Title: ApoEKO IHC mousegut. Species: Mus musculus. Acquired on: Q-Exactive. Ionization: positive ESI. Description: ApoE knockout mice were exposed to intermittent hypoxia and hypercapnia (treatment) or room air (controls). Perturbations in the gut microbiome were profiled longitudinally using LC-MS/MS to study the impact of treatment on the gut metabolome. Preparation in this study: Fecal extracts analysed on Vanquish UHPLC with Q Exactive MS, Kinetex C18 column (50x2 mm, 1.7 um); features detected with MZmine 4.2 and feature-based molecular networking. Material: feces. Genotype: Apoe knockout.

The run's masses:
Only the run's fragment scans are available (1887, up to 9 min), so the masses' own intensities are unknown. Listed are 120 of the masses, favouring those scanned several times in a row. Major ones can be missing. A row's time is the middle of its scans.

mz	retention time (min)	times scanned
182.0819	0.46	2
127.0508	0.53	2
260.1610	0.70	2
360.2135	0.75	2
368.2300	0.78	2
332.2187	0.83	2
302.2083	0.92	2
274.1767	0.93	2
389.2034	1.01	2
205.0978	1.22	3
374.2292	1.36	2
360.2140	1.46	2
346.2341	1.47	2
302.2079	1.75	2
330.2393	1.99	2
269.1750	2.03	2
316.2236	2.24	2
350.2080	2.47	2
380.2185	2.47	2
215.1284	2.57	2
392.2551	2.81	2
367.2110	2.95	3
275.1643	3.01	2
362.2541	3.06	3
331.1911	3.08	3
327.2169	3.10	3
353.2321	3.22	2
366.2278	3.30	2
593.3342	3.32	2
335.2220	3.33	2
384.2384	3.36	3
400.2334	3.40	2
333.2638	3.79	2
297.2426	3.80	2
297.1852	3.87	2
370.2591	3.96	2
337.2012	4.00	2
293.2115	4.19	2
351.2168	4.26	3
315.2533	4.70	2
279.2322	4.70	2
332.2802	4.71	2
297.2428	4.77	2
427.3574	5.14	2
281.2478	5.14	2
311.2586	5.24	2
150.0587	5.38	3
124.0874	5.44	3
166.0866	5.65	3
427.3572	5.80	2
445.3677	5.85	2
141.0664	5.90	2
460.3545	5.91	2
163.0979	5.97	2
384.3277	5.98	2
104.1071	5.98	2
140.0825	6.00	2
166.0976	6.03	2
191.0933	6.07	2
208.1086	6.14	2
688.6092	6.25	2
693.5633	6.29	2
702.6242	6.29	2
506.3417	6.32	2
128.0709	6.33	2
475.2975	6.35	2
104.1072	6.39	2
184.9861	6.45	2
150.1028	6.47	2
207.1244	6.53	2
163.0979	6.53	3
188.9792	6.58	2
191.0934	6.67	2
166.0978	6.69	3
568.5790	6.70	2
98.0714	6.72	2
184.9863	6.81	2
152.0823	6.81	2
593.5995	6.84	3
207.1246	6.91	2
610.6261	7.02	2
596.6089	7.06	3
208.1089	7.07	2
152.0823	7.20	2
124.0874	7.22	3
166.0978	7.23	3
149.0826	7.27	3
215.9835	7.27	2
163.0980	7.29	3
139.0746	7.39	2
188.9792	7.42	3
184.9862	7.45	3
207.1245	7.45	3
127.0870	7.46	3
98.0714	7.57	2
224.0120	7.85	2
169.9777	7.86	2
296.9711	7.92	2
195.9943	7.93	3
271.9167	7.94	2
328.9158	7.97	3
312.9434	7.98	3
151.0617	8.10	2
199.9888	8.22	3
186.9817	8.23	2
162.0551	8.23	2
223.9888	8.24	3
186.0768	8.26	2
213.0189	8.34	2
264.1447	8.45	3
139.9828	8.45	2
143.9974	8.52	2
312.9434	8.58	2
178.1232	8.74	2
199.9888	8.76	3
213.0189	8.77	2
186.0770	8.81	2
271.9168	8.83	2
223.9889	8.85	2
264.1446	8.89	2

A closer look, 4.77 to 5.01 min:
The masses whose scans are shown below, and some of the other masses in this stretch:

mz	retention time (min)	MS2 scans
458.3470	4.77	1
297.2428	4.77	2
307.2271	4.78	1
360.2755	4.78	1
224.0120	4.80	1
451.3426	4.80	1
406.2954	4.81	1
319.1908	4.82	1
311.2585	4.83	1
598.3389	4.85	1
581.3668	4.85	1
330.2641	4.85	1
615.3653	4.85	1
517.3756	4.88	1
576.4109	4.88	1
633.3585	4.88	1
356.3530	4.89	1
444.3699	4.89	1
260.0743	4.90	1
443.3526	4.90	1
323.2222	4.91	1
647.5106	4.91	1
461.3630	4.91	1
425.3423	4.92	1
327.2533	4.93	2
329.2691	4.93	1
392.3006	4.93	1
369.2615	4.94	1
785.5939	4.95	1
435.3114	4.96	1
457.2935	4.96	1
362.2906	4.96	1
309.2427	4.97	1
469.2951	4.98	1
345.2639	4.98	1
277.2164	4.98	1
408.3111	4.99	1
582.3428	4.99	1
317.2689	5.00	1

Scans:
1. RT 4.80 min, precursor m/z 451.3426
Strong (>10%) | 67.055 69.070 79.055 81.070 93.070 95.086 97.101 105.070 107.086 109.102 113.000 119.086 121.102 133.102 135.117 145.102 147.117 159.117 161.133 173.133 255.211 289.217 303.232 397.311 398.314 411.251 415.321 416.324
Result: Level 3: C27H46O5 | [M+H]+ | trihydroxycholestanoic acid or isomer | CC(CCCC(C)C1CCC2C3C(O)CC4CC(O)CCC4(C)C3CC(O)C12C)C(=O)O. Belongs to Lipids and lipid-like molecules > Steroids and steroid derivatives.
Assigned peaks: 81.070 C6H9+; 93.070 C7H9+; 95.086 C7H11+; 97.101 C7H13+; 105.070 C8H9+; 107.086 C8H11+; 109.102 C8H13+; 119.086 C9H11+; 121.102 C9H13+; 133.102 C10H13+; 135.117 C10H15+; 145.102 C11H13+; 147.117 C11H15+; 159.117 C12H15+; 161.133 C12H17+; 173.133 C13H17+; 289.217 C19H29O2+; 303.232 C20H31O2+; 397.311 C27H41O2+; 415.321 C27H43O3+

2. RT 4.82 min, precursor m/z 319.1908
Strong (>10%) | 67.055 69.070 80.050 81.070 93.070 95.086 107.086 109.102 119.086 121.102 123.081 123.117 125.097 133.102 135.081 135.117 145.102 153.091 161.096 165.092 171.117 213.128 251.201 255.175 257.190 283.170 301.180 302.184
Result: Composition C19H27O4+; not identified further.
Assigned peaks: 67.055 C5H7+; 69.070 C5H9+; 81.070 C6H9+; 93.070 C7H9+; 95.086 C7H11+; 107.086 C8H11+; 109.102 C8H13+; 119.086 C9H11+; 121.102 C9H13+; 123.081 C8H11O+; 123.117 C9H15+; 125.097 C8H13O+; 133.102 C10H13+; 135.081 C9H11O+; 135.117 C10H15+; 145.102 C11H13+; 153.091 C9H13O2+; 161.096 C11H13O+; 165.092 C10H13O2+; 171.117 C13H15+; 213.128 C15H17O+; 255.175 C18H23O+; 257.190 C18H25O+; 283.170 C19H23O2+; 301.180 C19H25O3+

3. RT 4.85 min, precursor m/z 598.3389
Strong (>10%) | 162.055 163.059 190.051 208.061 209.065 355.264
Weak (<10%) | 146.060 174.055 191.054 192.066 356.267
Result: No formula scored well. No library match. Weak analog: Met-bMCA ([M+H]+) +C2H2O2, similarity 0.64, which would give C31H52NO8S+.

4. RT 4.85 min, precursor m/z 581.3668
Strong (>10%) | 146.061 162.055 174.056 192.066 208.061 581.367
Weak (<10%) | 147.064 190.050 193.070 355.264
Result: Composition C30H54NaO9+; not identified further. This ion alone may not settle the call. Much of the strong signal is not assigned to this ion.

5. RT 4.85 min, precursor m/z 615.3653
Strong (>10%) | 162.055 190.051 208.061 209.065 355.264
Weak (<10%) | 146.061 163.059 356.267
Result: Tentative composition C34H51N2O8+. Class: Steroids and steroid derivatives.
Assigned peaks: 146.061 C9H8NO+; 162.055 C9H8NO2+; 190.051 C10H8NO3+; 208.061 C10H10NO4+; 355.264 C24H35O2+

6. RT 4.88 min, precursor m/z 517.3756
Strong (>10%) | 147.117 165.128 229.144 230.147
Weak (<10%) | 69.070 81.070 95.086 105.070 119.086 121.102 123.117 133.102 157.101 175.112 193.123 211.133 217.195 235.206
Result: Tentative composition C28H53O8+.
Assigned peaks: 69.070 C5H9+; 81.070 C6H9+; 95.086 C7H11+; 105.070 C8H9+; 119.086 C9H11+; 121.102 C9H13+; 123.117 C9H15+; 133.102 C10H13+; 147.117 C11H15+; 157.101 C12H13+; 165.128 C11H17O+; 175.112 C12H15O+; 193.123 C12H17O2+; 211.133 C12H19O3+; 217.195 C16H25+; 229.144 C12H21O4+; 235.206 C16H27O+

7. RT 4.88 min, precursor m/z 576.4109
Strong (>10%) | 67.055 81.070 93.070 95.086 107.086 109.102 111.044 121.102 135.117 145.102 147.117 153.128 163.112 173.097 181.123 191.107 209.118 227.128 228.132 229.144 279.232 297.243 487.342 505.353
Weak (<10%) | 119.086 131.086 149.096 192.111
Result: Likely formula C30H54O9 ([M+NH4]+, ion C30H58NO9+).
Assigned peaks: 67.055 C5H7+; 81.070 C6H9+; 93.070 C7H9+; 95.086 C7H11+; 107.086 C8H11+; 109.102 C8H13+; 111.044 C6H7O2+; 119.086 C9H11+; 121.102 C9H13+; 131.086 C10H11+; 135.117 C10H15+; 145.102 C11H13+; 147.117 C11H15+; 149.096 C10H13O+; 153.128 C10H17O+; 163.112 C11H15O+; 173.097 C12H13O+; 181.123 C11H17O2+; 191.107 C12H15O2+; 209.118 C12H17O3+; 227.128 C12H19O4+; 229.144 C12H21O4+; 279.232 C18H31O2+; 297.243 C18H33O3+; 487.342 C30H47O5+; 505.353 C30H49O6+

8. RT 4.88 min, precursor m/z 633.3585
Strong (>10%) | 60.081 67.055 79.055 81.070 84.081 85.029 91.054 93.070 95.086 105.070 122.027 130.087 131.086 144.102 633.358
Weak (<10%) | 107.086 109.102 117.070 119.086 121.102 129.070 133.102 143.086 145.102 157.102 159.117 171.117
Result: Small ions: 145.102 C11H13+, 144.102 C7H14NO2+, 133.102 C10H13+, 131.086 C10H11+, 130.087 C6H12NO2+, 129.070 C10H9+, 121.102 C9H13+, 119.086 C9H11+, 117.070 C9H9+, 107.086 C8H11+, 105.070 C8H9+, 95.086 C7H11+, 93.070 C7H9+, 91.054 C7H7+, 85.029 C4H5O2+, 84.081 C5H10N+, 81.070 C6H9+, 79.055 C6H7+, 67.055 C5H7+, 60.081 C3H10N+. Ranked ion formulas (unconfirmed): C34H53N2O7S+, score 0.16. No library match.

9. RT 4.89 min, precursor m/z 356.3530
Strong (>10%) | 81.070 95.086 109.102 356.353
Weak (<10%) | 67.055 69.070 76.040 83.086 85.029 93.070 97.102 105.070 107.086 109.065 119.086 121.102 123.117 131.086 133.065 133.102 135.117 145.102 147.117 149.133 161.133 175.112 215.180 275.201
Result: Tentative composition C22H46NO2+.
Assigned peaks: 67.055 C5H7+; 69.070 C5H9+; 76.040 C2H6NO2+; 81.070 C6H9+; 83.086 C6H11+; 85.029 C4H5O2+; 93.070 C7H9+; 95.086 C7H11+; 97.102 C7H13+; 105.070 C8H9+; 107.086 C8H11+; 109.065 C7H9O+; 109.102 C8H13+; 119.086 C9H11+; 121.102 C9H13+; 123.117 C9H15+; 133.102 C10H13+; 135.117 C10H15+; 147.117 C11H15+; 149.133 C11H17+; 161.133 C12H17+; 356.353 precursor

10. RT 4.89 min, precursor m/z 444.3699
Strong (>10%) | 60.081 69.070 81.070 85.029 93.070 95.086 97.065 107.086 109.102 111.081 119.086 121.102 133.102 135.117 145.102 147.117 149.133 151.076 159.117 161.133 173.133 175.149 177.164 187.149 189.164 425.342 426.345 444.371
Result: [M+H]+ of CAR 18:0;O, C25H49NO5 (rule-based lipid annotation). The places of the oxygens and of any double bond are not determined.
Assigned peaks: 60.081 C3H10N+; 69.070 C5H9+; 81.070 C6H9+; 85.029 C4H5O2+; 93.070 C7H9+; 95.086 C7H11+; 97.065 C6H9O+; 107.086 C8H11+; 109.102 C8H13+; 111.081 C7H11O+; 119.086 C9H11+; 121.102 C9H13+; 133.102 C10H13+; 135.117 C10H15+; 145.102 C11H13+; 147.117 C11H15+; 149.133 C11H17+; 151.076 C9H11O2+; 159.117 C12H15+; 161.133 C12H17+; 173.133 C13H17+; 175.149 C13H19+; 177.164 C13H21+; 187.149 C14H19+; 189.164 C14H21+; 444.371 precursor

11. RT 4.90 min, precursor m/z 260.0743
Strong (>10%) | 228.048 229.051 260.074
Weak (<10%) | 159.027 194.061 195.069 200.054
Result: Likely formula C14H13NO2S ([M+H]+, ion C14H14NO2S+).
Assigned peaks: 159.027 C10H7S+; 194.061 C13H8NO+; 200.054 C12H10NS+; 228.048 C13H10NOS+; 260.074 precursor

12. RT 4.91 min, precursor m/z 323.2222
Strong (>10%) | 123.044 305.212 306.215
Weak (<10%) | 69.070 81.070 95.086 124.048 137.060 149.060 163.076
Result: Composition C19H31O4+; not identified further.
Assigned peaks: 69.070 C5H9+; 81.070 C6H9+; 95.086 C7H11+; 123.044 C7H7O2+; 137.060 C8H9O2+; 149.060 C9H9O2+; 163.076 C10H11O2+; 305.212 C19H29O3+

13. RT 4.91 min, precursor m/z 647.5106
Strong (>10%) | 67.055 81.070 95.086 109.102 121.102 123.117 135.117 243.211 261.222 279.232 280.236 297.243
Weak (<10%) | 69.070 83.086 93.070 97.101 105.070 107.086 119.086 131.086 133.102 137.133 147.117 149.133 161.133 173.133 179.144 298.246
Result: Ranked ion formulas (unconfirmed): C36H71O9+, score 0.85; C37H67N4O5+, score 0.09. If right, neutral C36H70O9, [M+H]+. If C36H71O9+: fragments: 297.243 C18H33O3+, 279.232 C18H31O2+, 261.222 C18H29O+, 243.211 C18H27+, 179.144 C12H19O+, 173.133 C13H17+, 161.133 C12H17+, 149.133 C11H17+, 147.117 C11H15+, 137.133 C10H17+, 135.117 C10H15+, 133.102 C10H13+, 131.086 C10H11+, 123.117 C9H15+, 121.102 C9H13+, 119.086 C9H11+, 109.102 C8H13+, 107.086 C8H11+, 105.070 C8H9+, 97.101 C7H13+, 95.086 C7H11+, 93.070 C7H9+, 83.086 C6H11+, 81.070 C6H9+, 69.070 C5H9+, 67.055 C5H7+. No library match.

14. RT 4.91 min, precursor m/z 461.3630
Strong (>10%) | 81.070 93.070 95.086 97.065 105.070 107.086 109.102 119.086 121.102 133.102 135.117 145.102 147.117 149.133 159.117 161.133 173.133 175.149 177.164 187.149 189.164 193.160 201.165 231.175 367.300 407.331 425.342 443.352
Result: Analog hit: Panaxatriol | CC1(C)CCCC(C)(C2CCC3(C)C2C(O)CC2C4(C)CCC(O)C(C)(C)C4C(O)CC23C)O1 | [M+H-H2O]+ | delta +1.9793 | +O -CH2. (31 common, 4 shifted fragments) Ion formula C29H49O4+. Treat the relationship as a lead only.
Assigned peaks: 81.070 C6H9+; 93.070 C7H9+; 95.086 C7H11+; 97.065 C6H9O+; 105.070 C8H9+; 107.086 C8H11+; 109.102 C8H13+; 119.086 C9H11+; 121.102 C9H13+; 133.102 C10H13+; 135.117 C10H15+; 145.102 C11H13+; 147.117 C11H15+; 149.133 C11H17+; 159.117 C12H15+; 161.133 C12H17+; 173.133 C13H17+; 175.149 C13H19+; 177.164 C13H21+; 187.149 C14H19+; 189.164 C14H21+; 201.165 C15H21+; 407.331 C29H43O+; 425.342 C29H45O2+; 443.352 C29H47O3+

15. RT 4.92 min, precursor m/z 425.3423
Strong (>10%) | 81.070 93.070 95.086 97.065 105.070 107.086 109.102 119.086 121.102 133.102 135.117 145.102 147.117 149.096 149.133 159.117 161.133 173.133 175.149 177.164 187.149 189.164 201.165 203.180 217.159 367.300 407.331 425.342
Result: Composition C29H45O2+; not identified further.
Assigned peaks: 81.070 C6H9+; 93.070 C7H9+; 95.086 C7H11+; 97.065 C6H9O+; 105.070 C8H9+; 107.086 C8H11+; 109.102 C8H13+; 119.086 C9H11+; 121.102 C9H13+; 133.102 C10H13+; 135.117 C10H15+; 145.102 C11H13+; 147.117 C11H15+; 149.096 C10H13O+; 149.133 C11H17+; 159.117 C12H15+; 161.133 C12H17+; 173.133 C13H17+; 175.149 C13H19+; 177.164 C13H21+; 187.149 C14H19+; 189.164 C14H21+; 201.165 C15H21+; 203.180 C15H23+; 217.159 C15H21O+; 367.300 C26H39O+; 407.331 C29H43O+; 425.342 precursor

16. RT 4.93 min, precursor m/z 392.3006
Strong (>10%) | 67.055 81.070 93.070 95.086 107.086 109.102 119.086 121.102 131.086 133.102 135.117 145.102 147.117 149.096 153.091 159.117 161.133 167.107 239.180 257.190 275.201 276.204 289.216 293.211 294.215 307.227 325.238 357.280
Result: Likely formula C20H38O6 ([M+NH4]+, ion C20H42NO6+). Class: Fatty Acyls.
Assigned peaks: 67.055 C5H7+; 81.070 C6H9+; 93.070 C7H9+; 95.086 C7H11+; 107.086 C8H11+; 109.102 C8H13+; 119.086 C9H11+; 121.102 C9H13+; 131.086 C10H11+; 133.102 C10H13+; 135.117 C10H15+; 145.102 C11H13+; 147.117 C11H15+; 149.096 C10H13O+; 153.091 C9H13O2+; 159.117 C12H15+; 161.133 C12H17+; 167.107 C10H15O2+; 275.201 C18H27O2+; 289.216 C19H29O2+; 293.211 C18H29O3+; 307.227 C19H31O3+; 325.238 C19H33O4+
Ranked candidates for C20H38O6 [M+NH4]+: 0.20 Dimethyl (+/-)-phloionate, COC(=O)CCCCCCCC(O)C(O)CCCCCCCC(=O)OC; 0.80 something else

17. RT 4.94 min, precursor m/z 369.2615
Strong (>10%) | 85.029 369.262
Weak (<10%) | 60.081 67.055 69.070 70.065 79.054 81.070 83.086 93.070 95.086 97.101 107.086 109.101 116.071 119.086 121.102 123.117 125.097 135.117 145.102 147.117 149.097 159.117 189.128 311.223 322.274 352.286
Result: Tentative composition C19H38NaO5+.
Assigned peaks: 67.055 C5H7+; 69.070 C5H9+; 79.054 C6H7+; 81.070 C6H9+; 83.086 C6H11+; 85.029 C4H5O2+; 93.070 C7H9+; 95.086 C7H11+; 97.101 C7H13+; 107.086 C8H11+; 109.101 C8H13+; 119.086 C9H11+; 121.102 C9H13+; 123.117 C9H15+; 125.097 C8H13O+; 135.117 C10H15+; 145.102 C11H13+; 147.117 C11H15+; 149.097 C10H13O+; 159.117 C12H15+; 189.128 C13H17O+; 369.262 precursor

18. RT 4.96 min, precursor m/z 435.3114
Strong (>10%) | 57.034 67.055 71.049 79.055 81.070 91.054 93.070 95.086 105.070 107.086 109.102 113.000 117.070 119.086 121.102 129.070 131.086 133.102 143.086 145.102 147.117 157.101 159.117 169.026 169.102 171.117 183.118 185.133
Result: Likely formula C26H42O5 ([M+H]+, ion C26H43O5+).
Assigned peaks: 57.034 C3H5O+; 67.055 C5H7+; 71.049 C4H7O+; 79.055 C6H7+; 81.070 C6H9+; 91.054 C7H7+; 93.070 C7H9+; 95.086 C7H11+; 105.070 C8H9+; 107.086 C8H11+; 109.102 C8H13+; 117.070 C9H9+; 119.086 C9H11+; 121.102 C9H13+; 129.070 C10H9+; 131.086 C10H11+; 133.102 C10H13+; 143.086 C11H11+; 145.102 C11H13+; 147.117 C11H15+; 157.101 C12H13+; 159.117 C12H15+; 169.102 C13H13+; 171.117 C13H15+; 183.118 C14H15+; 185.133 C14H17+

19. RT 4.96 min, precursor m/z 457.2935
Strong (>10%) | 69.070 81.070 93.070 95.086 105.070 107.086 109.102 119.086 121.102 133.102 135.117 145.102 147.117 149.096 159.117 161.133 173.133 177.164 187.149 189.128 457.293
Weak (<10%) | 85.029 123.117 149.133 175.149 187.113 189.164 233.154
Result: Appears at about the same time as scan 18, and the two masses fit one molecule, C26H42O5, as [M+H]+ there and [M+Na]+ here. From this scan alone: Tentative composition C28H41O5+. This scan alone may not settle the call.
Assigned peaks: 69.070 C5H9+; 81.070 C6H9+; 85.029 C4H5O2+; 93.070 C7H9+; 95.086 C7H11+; 105.070 C8H9+; 107.086 C8H11+; 109.102 C8H13+; 119.086 C9H11+; 121.102 C9H13+; 123.117 C9H15+; 133.102 C10H13+; 135.117 C10H15+; 145.102 C11H13+; 147.117 C11H15+; 149.096 C10H13O+; 149.133 C11H17+; 159.117 C12H15+; 161.133 C12H17+; 173.133 C13H17+; 175.149 C13H19+; 177.164 C13H21+; 187.113 C13H15O+; 187.149 C14H19+; 189.128 C13H17O+; 189.164 C14H21+; 233.154 C15H21O2+; 457.293 precursor

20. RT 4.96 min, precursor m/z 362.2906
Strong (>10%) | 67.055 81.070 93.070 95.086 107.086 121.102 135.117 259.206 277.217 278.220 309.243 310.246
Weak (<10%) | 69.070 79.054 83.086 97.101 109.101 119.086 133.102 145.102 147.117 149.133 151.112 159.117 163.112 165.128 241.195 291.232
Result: A weak lead: FA 18:1;O3 methyl ester, C19H36O5, [M+NH4]+.
Assigned peaks: 67.055 C5H7+; 69.070 C5H9+; 79.054 C6H7+; 81.070 C6H9+; 83.086 C6H11+; 93.070 C7H9+; 95.086 C7H11+; 97.101 C7H13+; 107.086 C8H11+; 109.101 C8H13+; 119.086 C9H11+; 121.102 C9H13+; 133.102 C10H13+; 135.117 C10H15+; 145.102 C11H13+; 147.117 C11H15+; 149.133 C11H17+; 151.112 C10H15O+; 159.117 C12H15+; 163.112 C11H15O+; 165.128 C11H17O+; 259.206 C18H27O+; 277.217 C18H29O2+; 291.232 C19H31O2+; 309.243 C19H33O3+

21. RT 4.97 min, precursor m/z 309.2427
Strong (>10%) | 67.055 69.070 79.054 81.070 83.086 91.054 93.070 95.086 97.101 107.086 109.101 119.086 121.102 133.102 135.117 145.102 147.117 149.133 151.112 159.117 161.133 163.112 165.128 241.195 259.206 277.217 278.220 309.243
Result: Appears at about the same time as scan 20, and the two masses fit one molecule, C19H36O5, as [M+NH4]+ there and [M+H-2H2O]+ here. The ion is then C19H33O3+.
Assigned peaks: 67.055 C5H7+; 69.070 C5H9+; 79.054 C6H7+; 81.070 C6H9+; 83.086 C6H11+; 91.054 C7H7+; 93.070 C7H9+; 95.086 C7H11+; 97.101 C7H13+; 107.086 C8H11+; 109.101 C8H13+; 119.086 C9H11+; 121.102 C9H13+; 133.102 C10H13+; 135.117 C10H15+; 147.117 C11H15+; 149.133 C11H17+; 151.112 C10H15O+; 161.133 C12H17+; 163.112 C11H15O+; 165.128 C11H17O+; 259.206 C18H27O+; 277.217 C18H29O2+; 309.243 precursor

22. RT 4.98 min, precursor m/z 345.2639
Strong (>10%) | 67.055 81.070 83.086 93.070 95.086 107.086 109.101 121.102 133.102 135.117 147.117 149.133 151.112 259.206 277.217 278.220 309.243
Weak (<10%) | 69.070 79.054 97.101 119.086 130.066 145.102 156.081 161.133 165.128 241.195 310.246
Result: Comes out with scan 20, and the two masses fit one molecule, C19H36O5, as [M+NH4]+ there and [M+H]+ here. A weak lead: FA 18:1;O3 methyl ester, C19H36O5, [M+H]+.
Assigned peaks: 67.055 C5H7+; 69.070 C5H9+; 79.054 C6H7+; 81.070 C6H9+; 83.086 C6H11+; 93.070 C7H9+; 95.086 C7H11+; 97.101 C7H13+; 107.086 C8H11+; 109.101 C8H13+; 119.086 C9H11+; 121.102 C9H13+; 133.102 C10H13+; 135.117 C10H15+; 145.102 C11H13+; 147.117 C11H15+; 149.133 C11H17+; 151.112 C10H15O+; 161.133 C12H17+; 165.128 C11H17O+; 241.195 C18H25+; 259.206 C18H27O+; 277.217 C18H29O2+; 309.243 C19H33O3+

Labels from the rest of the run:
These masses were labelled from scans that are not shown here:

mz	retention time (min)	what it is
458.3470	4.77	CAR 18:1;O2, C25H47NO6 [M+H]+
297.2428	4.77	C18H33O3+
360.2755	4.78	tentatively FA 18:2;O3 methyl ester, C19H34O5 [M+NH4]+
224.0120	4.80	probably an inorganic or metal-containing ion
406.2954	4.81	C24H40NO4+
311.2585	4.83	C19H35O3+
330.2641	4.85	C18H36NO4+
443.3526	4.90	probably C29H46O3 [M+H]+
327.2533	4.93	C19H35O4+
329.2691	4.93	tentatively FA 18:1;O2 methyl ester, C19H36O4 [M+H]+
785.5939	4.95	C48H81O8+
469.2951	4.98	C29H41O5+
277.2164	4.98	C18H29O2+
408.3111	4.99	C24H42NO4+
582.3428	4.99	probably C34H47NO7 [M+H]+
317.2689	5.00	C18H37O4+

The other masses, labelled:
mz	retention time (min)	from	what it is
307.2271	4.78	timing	probably [M+H-2H2O]+ of the molecule that gives 360.2755 (tentatively FA 18:2;O3 methyl ester)
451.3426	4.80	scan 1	tentatively trihydroxycholestanoic acid or an isomer, C27H46O5 [M+H]+
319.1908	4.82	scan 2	C19H27O4+
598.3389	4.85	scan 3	not assigned
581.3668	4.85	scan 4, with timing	probably [M+Na]+ of the molecule that gives 576.4109 (C30H54O9)
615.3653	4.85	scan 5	tentatively C34H51N2O8+
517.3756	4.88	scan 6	tentatively C28H53O8+
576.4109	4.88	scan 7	probably C30H54O9 [M+NH4]+
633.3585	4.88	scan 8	not assigned
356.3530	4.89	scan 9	tentatively C22H46NO2+
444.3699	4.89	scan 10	CAR 18:0;O, C25H49NO5 [M+H]+
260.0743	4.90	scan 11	probably C14H13NO2S [M+H]+
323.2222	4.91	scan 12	C19H31O4+
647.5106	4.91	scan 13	not assigned
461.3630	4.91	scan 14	C29H49O4+
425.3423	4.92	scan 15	C29H45O2+
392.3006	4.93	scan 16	probably C20H38O6 [M+NH4]+
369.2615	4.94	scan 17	tentatively C19H38NaO5+
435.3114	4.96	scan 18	probably C26H42O5 [M+H]+
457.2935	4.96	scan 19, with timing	tentatively C28H41O5+, though it may just be [M+Na]+ of the molecule that gives 435.3114 (C26H42O5)
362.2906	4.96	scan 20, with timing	probably [M+NH4]+ of the molecule that gives 345.2639 (tentatively FA 18:1;O3 methyl ester)
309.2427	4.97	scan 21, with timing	probably [M+H-2H2O]+ of the molecule that gives 345.2639 (tentatively FA 18:1;O3 methyl ester)
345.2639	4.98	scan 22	tentatively FA 18:1;O3 methyl ester, C19H36O5 [M+H]+

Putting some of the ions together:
- At 4.78 min, 2 masses probably come from one molecule, tentatively FA 18:2;O3 methyl ester (C19H34O5): 360.2755 [M+NH4]+ and 307.2271 [M+H-2H2O]+.
- At 4.88 min, 2 masses probably come from one molecule, C30H54O9: 576.4109 [M+NH4]+ and 581.3668 [M+Na]+.
- At 4.98 min, 3 masses probably come from one molecule, tentatively FA 18:1;O3 methyl ester (C19H36O5): 345.2639 [M+H]+, 362.2906 [M+NH4]+ and 309.2427 [M+H-2H2O]+.